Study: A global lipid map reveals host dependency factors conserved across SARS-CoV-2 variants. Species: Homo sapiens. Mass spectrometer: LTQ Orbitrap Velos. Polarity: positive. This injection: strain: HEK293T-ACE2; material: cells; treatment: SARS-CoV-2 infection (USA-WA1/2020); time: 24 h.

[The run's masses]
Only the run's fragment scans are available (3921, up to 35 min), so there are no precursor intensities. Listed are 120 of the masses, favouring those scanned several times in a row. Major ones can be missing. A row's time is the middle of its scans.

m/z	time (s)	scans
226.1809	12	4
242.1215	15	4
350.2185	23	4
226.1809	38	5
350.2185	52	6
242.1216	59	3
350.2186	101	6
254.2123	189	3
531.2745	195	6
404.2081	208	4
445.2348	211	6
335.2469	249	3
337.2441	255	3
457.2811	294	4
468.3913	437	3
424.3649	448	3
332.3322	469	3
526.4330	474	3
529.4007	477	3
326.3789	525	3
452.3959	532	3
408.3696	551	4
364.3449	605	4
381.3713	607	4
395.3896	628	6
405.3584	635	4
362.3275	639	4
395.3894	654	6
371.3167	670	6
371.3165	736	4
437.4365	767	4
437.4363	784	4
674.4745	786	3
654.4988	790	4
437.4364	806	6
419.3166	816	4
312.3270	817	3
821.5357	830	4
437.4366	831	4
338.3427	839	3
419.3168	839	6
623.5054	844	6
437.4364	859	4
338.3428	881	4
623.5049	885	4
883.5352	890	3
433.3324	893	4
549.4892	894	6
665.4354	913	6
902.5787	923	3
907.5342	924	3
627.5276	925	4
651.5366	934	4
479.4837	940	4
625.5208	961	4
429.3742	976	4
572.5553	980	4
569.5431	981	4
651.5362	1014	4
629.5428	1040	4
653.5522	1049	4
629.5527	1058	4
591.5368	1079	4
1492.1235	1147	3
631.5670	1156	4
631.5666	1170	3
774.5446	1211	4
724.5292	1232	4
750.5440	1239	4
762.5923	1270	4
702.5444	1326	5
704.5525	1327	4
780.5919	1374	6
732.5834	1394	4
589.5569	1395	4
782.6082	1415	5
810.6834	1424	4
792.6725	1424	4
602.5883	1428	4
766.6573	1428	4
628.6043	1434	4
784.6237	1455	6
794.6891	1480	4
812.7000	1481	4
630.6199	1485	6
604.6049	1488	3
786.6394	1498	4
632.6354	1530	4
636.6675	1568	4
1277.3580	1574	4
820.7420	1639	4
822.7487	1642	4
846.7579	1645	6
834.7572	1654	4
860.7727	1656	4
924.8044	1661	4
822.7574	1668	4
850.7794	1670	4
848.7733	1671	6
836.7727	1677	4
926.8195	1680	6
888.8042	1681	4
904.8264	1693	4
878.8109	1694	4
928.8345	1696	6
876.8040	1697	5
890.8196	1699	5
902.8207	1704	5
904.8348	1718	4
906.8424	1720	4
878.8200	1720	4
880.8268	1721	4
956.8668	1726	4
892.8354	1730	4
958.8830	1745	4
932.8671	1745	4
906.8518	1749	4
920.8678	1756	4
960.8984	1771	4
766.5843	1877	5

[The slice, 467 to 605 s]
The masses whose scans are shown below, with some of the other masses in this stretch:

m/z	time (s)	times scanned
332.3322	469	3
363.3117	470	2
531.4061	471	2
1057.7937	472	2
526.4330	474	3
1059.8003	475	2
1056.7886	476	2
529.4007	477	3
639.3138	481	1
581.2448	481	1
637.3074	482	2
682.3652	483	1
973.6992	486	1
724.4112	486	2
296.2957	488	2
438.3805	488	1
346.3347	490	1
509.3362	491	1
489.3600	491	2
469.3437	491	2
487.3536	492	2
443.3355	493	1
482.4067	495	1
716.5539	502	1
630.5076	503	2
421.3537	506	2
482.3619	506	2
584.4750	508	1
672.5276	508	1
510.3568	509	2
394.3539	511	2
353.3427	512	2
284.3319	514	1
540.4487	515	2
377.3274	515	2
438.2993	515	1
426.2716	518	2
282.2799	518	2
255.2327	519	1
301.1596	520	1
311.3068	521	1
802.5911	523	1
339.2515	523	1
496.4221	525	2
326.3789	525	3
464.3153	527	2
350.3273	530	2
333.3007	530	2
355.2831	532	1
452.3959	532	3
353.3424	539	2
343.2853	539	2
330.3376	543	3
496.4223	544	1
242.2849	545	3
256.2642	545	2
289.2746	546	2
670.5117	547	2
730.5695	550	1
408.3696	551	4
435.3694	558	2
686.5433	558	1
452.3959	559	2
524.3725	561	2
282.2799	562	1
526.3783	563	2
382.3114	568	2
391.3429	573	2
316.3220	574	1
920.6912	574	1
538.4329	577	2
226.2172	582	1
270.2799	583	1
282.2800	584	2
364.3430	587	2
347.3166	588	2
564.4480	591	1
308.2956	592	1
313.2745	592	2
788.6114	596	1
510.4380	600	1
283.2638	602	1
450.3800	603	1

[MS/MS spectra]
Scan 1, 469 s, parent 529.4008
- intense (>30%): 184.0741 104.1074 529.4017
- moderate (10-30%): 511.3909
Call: Losses from the precursor: H2O to 511.3909. Tentative formulas, best first: C32H53N2O4+, score 0.90. If right, neutral C32H52N2O4, [M+H]+. Assuming C32H53N2O4+: fragment formulas: 511.3909 C32H51N2O3+, 104.1074 C5H14NO+. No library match.

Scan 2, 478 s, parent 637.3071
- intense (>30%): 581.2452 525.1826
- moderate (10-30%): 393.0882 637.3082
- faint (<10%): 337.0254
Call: Losses from the precursor: C4H8 to 581.2452. Tentative formulas, best first: C29H49O15+, score 0.54; C27H50NaO15+, score 0.39. Assuming C29H49O15+: assigned product ions: 581.2452 C25H41O15+, 525.1826 C21H33O15+, 393.0882 C11H21O15+. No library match.

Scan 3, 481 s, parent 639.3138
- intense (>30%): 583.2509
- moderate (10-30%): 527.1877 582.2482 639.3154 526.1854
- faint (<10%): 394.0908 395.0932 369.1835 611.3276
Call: Losses from the precursor: C4H8 to 583.2509. Tentative formulas, best first: C31H47N2O12+, score 0.12. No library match.

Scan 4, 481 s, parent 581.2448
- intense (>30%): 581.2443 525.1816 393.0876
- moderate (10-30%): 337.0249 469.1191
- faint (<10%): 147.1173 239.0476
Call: Losses from the precursor: C4H8 to 525.1816. Fragments with one fitting formula: 147.1173 C11H15+. Tentative formulas, best first: C30H37N4O6S+, score 0.08. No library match.

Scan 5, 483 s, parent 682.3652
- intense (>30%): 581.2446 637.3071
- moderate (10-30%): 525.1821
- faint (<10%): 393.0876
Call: Losses from the precursor: C2H7N to 637.3071. Tentative formulas, best first: C31H56NO15+, score 0.66; C44H48N3O4+, score 0.09. Assuming C31H56NO15+: assigned ions: 637.3071 C29H49O15+, 581.2446 C25H41O15+, 525.1821 C21H33O15+, 393.0876 C11H21O15+. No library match.

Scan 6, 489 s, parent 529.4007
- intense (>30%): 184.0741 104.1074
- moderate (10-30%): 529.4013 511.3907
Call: Losses from the precursor: H2O to 511.3907. Tentative formulas, best first: C32H53N2O4+, score 0.81; C25H58N2O7P+, score 0.18. If right, neutral C32H52N2O4, [M+H]+. Assuming C32H53N2O4+: assigned product ions: 511.3907 C32H51N2O3+, 104.1074 C5H14NO+. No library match.

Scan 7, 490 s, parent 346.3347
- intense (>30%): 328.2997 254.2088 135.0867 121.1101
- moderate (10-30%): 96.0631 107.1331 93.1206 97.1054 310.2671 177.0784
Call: Formula: undetermined. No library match.

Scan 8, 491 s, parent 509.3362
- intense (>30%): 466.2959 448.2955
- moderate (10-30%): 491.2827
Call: Tentative formulas, best first: C24H50N2O7P+, score 0.16. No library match.

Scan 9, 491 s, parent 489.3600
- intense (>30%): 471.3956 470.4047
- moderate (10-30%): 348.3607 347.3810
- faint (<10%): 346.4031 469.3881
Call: Best ion formula, uncertain: C30H49O5+. A better scan would help confirm this. Some main peaks are unassigned, so the spectrum may be mixed.

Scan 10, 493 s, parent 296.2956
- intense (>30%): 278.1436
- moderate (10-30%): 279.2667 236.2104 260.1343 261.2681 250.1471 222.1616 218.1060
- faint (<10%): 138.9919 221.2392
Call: Best ion formula, uncertain: C19H38NO+. A better scan would help confirm this. Some main peaks are unassigned, so the spectrum may be mixed.

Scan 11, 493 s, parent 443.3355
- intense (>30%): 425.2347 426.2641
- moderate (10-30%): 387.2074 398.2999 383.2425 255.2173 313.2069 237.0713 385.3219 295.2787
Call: Best ion formula, uncertain: C23H48NaO6+. This ion alone may not settle the call.

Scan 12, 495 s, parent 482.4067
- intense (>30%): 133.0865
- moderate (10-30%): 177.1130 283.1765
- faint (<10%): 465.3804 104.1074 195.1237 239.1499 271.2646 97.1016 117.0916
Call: Ion C25H56NO7+, likely [M+NH4]+ of C25H52O7; structure open.
Annotated peaks: 465.3804 C25H53O7+ | 283.1765 C12H27O7+ | 239.1499 C10H23O6+ | 195.1237 C8H19O5+ | 117.0916 C6H13O2+ | 97.1016 C7H13+
Structure candidates for C25H52O7 [M+NH4]+, most likely first: 0.20 CCCCCCCCCCCCCOCCOCCOCCOCCOCCOCCO | 0.08 CCCCCCCCCCCC(C)OCCOCCOCCOCCOCCOCCO (in silico) | 0.72 something else

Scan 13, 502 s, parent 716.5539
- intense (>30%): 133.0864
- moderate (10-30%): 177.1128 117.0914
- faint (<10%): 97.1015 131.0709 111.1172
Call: [M+NH4]+ of C36H74O12; a weak lead is CCCCCCCCCCCCCCOCCOCCOCCOCCOCCOCCOCCOCCOCCOCCOCCO or something close to it. Likely class: Organooxygen compounds.
Annotated peaks: 177.1128 C8H17O4+ | 133.0864 C6H13O3+ | 131.0709 C6H11O3+ | 117.0914 C6H13O2+ | 111.1172 C8H15+ | 97.1015 C7H13+

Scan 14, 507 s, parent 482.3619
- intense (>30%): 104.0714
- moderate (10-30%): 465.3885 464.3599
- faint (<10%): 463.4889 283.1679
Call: Probably LPC O-16:0, C24H52NO6P, as [M+H]+. A better scan would help confirm this.
Annotated peaks: 283.1679 C12H28O5P+ | 104.0714 C4H10NO2+

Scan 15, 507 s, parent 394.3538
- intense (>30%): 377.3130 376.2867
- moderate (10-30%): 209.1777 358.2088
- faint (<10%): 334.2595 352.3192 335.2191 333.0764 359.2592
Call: Best ion formula, uncertain: C21H48NO5+. A better scan would help confirm this.

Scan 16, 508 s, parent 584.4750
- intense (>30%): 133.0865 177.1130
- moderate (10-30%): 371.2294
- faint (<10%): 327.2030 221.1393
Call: Best ion formula, uncertain: C30H66NO9+. Likely class: Organooxygen compounds.
Annotated peaks: 371.2294 C16H35O9+ | 327.2030 C14H31O8+ | 221.1393 C10H21O5+ | 177.1130 C8H17O4+ | 133.0865 C6H13O3+
Structure candidates for C30H62O9 [M+NH4]+, most likely first: 0.47 CCCCCCCCCCCCCCOCCOCCOCCOCCOCCOCCOCCOCCO | 0.53 something else

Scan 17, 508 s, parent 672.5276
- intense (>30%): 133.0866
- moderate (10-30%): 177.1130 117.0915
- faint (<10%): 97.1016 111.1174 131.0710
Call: [M+NH4]+ of C34H70O11; a weak lead is CCCCCCCCCCCCCCOCCOCCOCCOCCOCCOCCOCCOCCOCCOCCO or something close to it. Likely class: Organooxygen compounds.
Annotated peaks: 177.1130 C8H17O4+ | 133.0866 C6H13O3+ | 131.0710 C6H11O3+ | 117.0915 C6H13O2+ | 111.1174 C8H15+ | 97.1016 C7H13+
Structure candidates for C34H70O11 [M+NH4]+, most likely first: 0.49 CCCCCCCCCCCCCCOCCOCCOCCOCCOCCOCCOCCOCCOCCOCCO | 0.51 something else

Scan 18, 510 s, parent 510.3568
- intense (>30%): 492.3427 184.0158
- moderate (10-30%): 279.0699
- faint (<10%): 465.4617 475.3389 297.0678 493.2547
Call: Best ion formula, uncertain: C25H53NO7P+. A better scan would help confirm this.

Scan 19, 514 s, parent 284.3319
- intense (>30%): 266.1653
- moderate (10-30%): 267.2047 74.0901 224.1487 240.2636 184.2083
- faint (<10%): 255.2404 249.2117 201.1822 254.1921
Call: Best ion formula, uncertain: C19H42N+. Some main peaks are unassigned, so the spectrum may be mixed.

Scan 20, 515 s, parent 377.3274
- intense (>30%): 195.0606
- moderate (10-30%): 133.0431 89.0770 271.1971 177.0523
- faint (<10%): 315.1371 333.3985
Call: Composition C21H45O5+; not identified further. A better scan would help confirm this. Some main peaks are unassigned, so the spectrum may be mixed.

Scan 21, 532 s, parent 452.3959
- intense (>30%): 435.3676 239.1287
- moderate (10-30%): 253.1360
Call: Composition C24H54NO6+; not identified further. A better scan would help confirm this.

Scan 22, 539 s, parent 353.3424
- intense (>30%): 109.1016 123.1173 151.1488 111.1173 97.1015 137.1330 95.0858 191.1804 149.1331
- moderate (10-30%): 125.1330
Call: Ion C23H45O2+, likely [M+H]+ of C23H44O2; structure open.
Annotated peaks: 191.1804 C14H23+ | 151.1488 C11H19+ | 149.1331 C11H17+ | 137.1330 C10H17+ | 125.1330 C9H17+ | 123.1173 C9H15+ | 111.1173 C8H15+ | 109.1016 C8H13+ | 97.1015 C7H13+ | 95.0858 C7H11+

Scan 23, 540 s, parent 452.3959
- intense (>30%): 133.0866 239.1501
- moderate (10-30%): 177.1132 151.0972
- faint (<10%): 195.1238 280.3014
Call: Ion C24H54NO6+, likely [M+NH4]+ of C24H50O6; structure open. Likely class: Organooxygen compounds.
Annotated peaks: 239.1501 C10H23O6+ | 195.1238 C8H19O5+ | 151.0972 C6H15O4+
Structure candidates for C24H50O6 [M+NH4]+, most likely first: 0.55 CCCCCCCCCCCCCCOCCOCCOCCOCCOCCO | 0.45 something else

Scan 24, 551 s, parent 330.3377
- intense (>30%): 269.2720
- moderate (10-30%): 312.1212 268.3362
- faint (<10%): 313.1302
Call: Composition C20H44NO2+; not identified further.

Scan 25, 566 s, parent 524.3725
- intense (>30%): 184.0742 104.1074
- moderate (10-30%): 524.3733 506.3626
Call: lysophosphatidylcholine; LPC 18:0; C26H54NO7P; [M+H]+.
Annotated peaks: 524.3733 C26H55NO7P+ (precursor) | 506.3626 C26H53NO6P+ | 184.0742 C5H15NO4P+ | 104.1074 C5H14NO+

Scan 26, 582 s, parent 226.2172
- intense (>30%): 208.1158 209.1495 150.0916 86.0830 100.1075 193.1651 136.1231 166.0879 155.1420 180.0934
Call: Best ion formula, uncertain: C14H28NO+. This ion alone may not settle the call. Some main peaks are unassigned, so the spectrum may be mixed.

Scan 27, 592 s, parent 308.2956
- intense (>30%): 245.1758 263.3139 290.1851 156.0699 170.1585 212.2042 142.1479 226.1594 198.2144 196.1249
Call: Best ion formula, uncertain: C20H38NO+. Some main peaks are unassigned, so the spectrum may be mixed.

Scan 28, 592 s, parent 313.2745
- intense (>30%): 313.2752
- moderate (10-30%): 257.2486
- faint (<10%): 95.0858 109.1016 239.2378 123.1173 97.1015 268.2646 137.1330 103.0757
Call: Composition C19H37O3+; not identified further. Likely class: Glycerolipids.
Annotated peaks: 313.2752 C19H37O3+ (precursor) | 257.2486 C16H33O2+ | 239.2378 C16H31O+ | 137.1330 C10H17+ | 123.1173 C9H15+ | 109.1016 C8H13+ | 103.0757 C5H11O2+ | 97.1015 C7H13+ | 95.0858 C7H11+

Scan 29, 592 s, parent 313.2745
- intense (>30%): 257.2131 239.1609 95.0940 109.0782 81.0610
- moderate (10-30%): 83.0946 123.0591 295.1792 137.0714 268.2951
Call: Best ion formula, uncertain: C19H37O3+. Some main peaks are unassigned, so the spectrum may be mixed.

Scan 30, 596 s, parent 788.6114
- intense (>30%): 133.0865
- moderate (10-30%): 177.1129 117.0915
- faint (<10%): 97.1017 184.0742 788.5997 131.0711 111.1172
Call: [M+NH4]+ of C40H82O13; a weak lead is CCCCCCCCCCCCCCCCOCCOCCOCCOCCOCCOCCOCCOCCOCCOCCOCCOCCO or something close to it. Likely class: Organooxygen compounds.
Annotated peaks: 177.1129 C8H17O4+ | 133.0865 C6H13O3+ | 131.0711 C6H11O3+ | 117.0915 C6H13O2+ | 111.1172 C8H15+ | 97.1017 C7H13+

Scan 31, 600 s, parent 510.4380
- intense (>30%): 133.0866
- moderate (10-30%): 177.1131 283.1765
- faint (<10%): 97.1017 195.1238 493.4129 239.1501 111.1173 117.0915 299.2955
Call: [M+NH4]+ of C27H56O7; a weak lead is CCCCCCCCCCCCCCCOCCOCCOCCOCCOCCOCCO or something close to it. Likely class: Organooxygen compounds.
Annotated peaks: 493.4129 C27H57O7+ | 283.1765 C12H27O7+ | 239.1501 C10H23O6+ | 195.1238 C8H19O5+ | 117.0915 C6H13O2+ | 111.1173 C8H15+ | 97.1017 C7H13+
Structure candidates for C27H56O7 [M+NH4]+, most likely first: 0.27 CCCCCCCCCCCCCCCOCCOCCOCCOCCOCCOCCO | 0.73 something else

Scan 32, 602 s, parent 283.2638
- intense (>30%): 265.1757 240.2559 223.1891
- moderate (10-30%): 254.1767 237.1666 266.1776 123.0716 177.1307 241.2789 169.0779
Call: Best ion formula, uncertain: C18H35O2+. Some main peaks are unassigned, so the spectrum may be mixed.

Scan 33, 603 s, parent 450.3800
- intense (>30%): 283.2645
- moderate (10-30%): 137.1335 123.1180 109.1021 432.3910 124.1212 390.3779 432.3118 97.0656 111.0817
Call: Ion C24H52NO6+, likely [M+NH4]+ of C24H48O6; structure open.

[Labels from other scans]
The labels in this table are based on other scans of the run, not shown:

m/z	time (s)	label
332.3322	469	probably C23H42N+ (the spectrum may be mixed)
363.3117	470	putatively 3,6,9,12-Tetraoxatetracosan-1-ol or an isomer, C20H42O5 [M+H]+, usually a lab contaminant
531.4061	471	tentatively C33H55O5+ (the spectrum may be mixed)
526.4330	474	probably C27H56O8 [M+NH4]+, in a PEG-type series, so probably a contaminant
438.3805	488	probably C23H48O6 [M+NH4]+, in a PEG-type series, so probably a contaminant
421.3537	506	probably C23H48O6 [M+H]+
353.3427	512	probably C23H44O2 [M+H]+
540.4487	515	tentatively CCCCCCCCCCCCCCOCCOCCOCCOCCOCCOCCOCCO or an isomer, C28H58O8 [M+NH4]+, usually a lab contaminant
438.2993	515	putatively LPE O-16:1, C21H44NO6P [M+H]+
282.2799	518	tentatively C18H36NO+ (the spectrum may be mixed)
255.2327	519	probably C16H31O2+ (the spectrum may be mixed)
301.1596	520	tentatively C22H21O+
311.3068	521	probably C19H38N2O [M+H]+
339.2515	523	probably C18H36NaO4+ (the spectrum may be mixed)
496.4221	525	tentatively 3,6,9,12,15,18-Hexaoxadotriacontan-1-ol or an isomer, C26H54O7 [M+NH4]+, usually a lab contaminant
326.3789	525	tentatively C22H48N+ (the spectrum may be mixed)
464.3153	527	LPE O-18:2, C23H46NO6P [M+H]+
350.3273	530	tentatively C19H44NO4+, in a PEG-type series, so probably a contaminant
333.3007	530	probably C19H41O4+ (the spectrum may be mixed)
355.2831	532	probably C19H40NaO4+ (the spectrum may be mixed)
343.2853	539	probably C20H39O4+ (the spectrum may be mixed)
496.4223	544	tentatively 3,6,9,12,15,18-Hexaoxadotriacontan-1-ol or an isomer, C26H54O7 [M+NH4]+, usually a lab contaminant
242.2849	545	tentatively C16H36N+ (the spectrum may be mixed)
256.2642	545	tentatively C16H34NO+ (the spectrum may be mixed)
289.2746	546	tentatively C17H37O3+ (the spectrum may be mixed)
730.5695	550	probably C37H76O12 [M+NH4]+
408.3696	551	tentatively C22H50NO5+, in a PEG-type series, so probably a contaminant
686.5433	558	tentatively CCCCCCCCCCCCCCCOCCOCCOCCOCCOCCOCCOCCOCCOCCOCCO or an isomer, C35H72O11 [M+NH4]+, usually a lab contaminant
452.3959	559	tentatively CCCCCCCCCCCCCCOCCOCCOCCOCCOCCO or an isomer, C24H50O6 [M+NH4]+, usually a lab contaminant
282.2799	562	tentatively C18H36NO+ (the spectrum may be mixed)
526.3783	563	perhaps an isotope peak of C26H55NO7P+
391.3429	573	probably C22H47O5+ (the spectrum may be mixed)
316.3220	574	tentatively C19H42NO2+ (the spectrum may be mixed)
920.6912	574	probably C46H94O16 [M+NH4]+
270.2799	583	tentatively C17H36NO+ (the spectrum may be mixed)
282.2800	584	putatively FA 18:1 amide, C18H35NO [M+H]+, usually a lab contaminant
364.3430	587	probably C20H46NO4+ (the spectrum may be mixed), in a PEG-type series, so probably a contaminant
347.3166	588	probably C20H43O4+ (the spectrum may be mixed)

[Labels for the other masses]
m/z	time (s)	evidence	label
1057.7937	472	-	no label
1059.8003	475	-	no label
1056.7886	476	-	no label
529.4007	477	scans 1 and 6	no label
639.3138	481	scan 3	no label
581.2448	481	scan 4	no label
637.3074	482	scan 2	no label
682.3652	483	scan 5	no label
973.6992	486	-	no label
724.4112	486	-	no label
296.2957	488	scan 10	tentatively C19H38NO+ (the spectrum may be mixed)
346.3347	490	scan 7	no label
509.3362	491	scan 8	no label
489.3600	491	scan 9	tentatively C30H49O5+ (the spectrum may be mixed)
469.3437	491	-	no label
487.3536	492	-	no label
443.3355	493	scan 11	tentatively C23H48NaO6+
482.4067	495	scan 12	probably C25H52O7 [M+NH4]+, in a PEG-type series, so probably a contaminant
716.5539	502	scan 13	tentatively CCCCCCCCCCCCCCOCCOCCOCCOCCOCCOCCOCCOCCOCCOCCOCCO or an isomer, C36H74O12 [M+NH4]+, usually a lab contaminant
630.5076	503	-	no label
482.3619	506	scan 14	likely LPC O-16:0, C24H52NO6P [M+H]+
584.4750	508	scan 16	tentatively C30H66NO9+, in a PEG-type series, so probably a contaminant
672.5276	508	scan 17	tentatively CCCCCCCCCCCCCCOCCOCCOCCOCCOCCOCCOCCOCCOCCOCCO or an isomer, C34H70O11 [M+NH4]+, usually a lab contaminant
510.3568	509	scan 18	tentatively C25H53NO7P+
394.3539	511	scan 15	tentatively C21H48NO5+, in a PEG-type series, so probably a contaminant
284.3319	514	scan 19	tentatively C19H42N+ (the spectrum may be mixed)
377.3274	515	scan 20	probably C21H45O5+ (the spectrum may be mixed)
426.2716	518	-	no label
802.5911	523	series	likely an ethoxylated polymer, one of a series 44.026 Da apart in neutral mass
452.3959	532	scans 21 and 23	probably C24H50O6 [M+NH4]+, in a PEG-type series, so probably a contaminant
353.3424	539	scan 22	probably C23H44O2 [M+H]+
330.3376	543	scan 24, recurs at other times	C20H44NO2+ (perhaps background, or a peak's tail)
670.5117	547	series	likely an ethoxylated polymer, one of a series 44.026 Da apart in neutral mass
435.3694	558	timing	probably [M+H]+ of the molecule that gives 452.3959 (tentatively CCCCCCCCCCCCCCOCCOCCOCCOCCOCCO or an isomer), usually a lab contaminant
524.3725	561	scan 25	LPC 18:0, C26H54NO7P [M+H]+
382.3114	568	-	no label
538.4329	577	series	likely an ethoxylated polymer, one of a series 44.026 Da apart in neutral mass
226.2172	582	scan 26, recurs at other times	tentatively C14H28NO+ (the spectrum may be mixed) (perhaps background, or a peak's tail)
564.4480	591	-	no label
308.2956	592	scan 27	tentatively C20H38NO+ (the spectrum may be mixed)
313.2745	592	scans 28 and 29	C19H37O3+
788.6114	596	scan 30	tentatively CCCCCCCCCCCCCCCCOCCOCCOCCOCCOCCOCCOCCOCCOCCOCCOCCOCCO or an isomer, C40H82O13 [M+NH4]+, usually a lab contaminant
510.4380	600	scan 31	tentatively CCCCCCCCCCCCCCCOCCOCCOCCOCCOCCOCCO or an isomer, C27H56O7 [M+NH4]+, usually a lab contaminant
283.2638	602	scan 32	tentatively C18H35O2+ (the spectrum may be mixed)
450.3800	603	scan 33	probably C24H48O6 [M+NH4]+

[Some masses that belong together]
- At 559 s, 2 masses probably come from one molecule, tentatively CCCCCCCCCCCCCCOCCOCCOCCOCCOCCO or an isomer (C24H50O6), usually a lab contaminant: 452.3959 [M+NH4]+ and 435.3694 [M+H]+.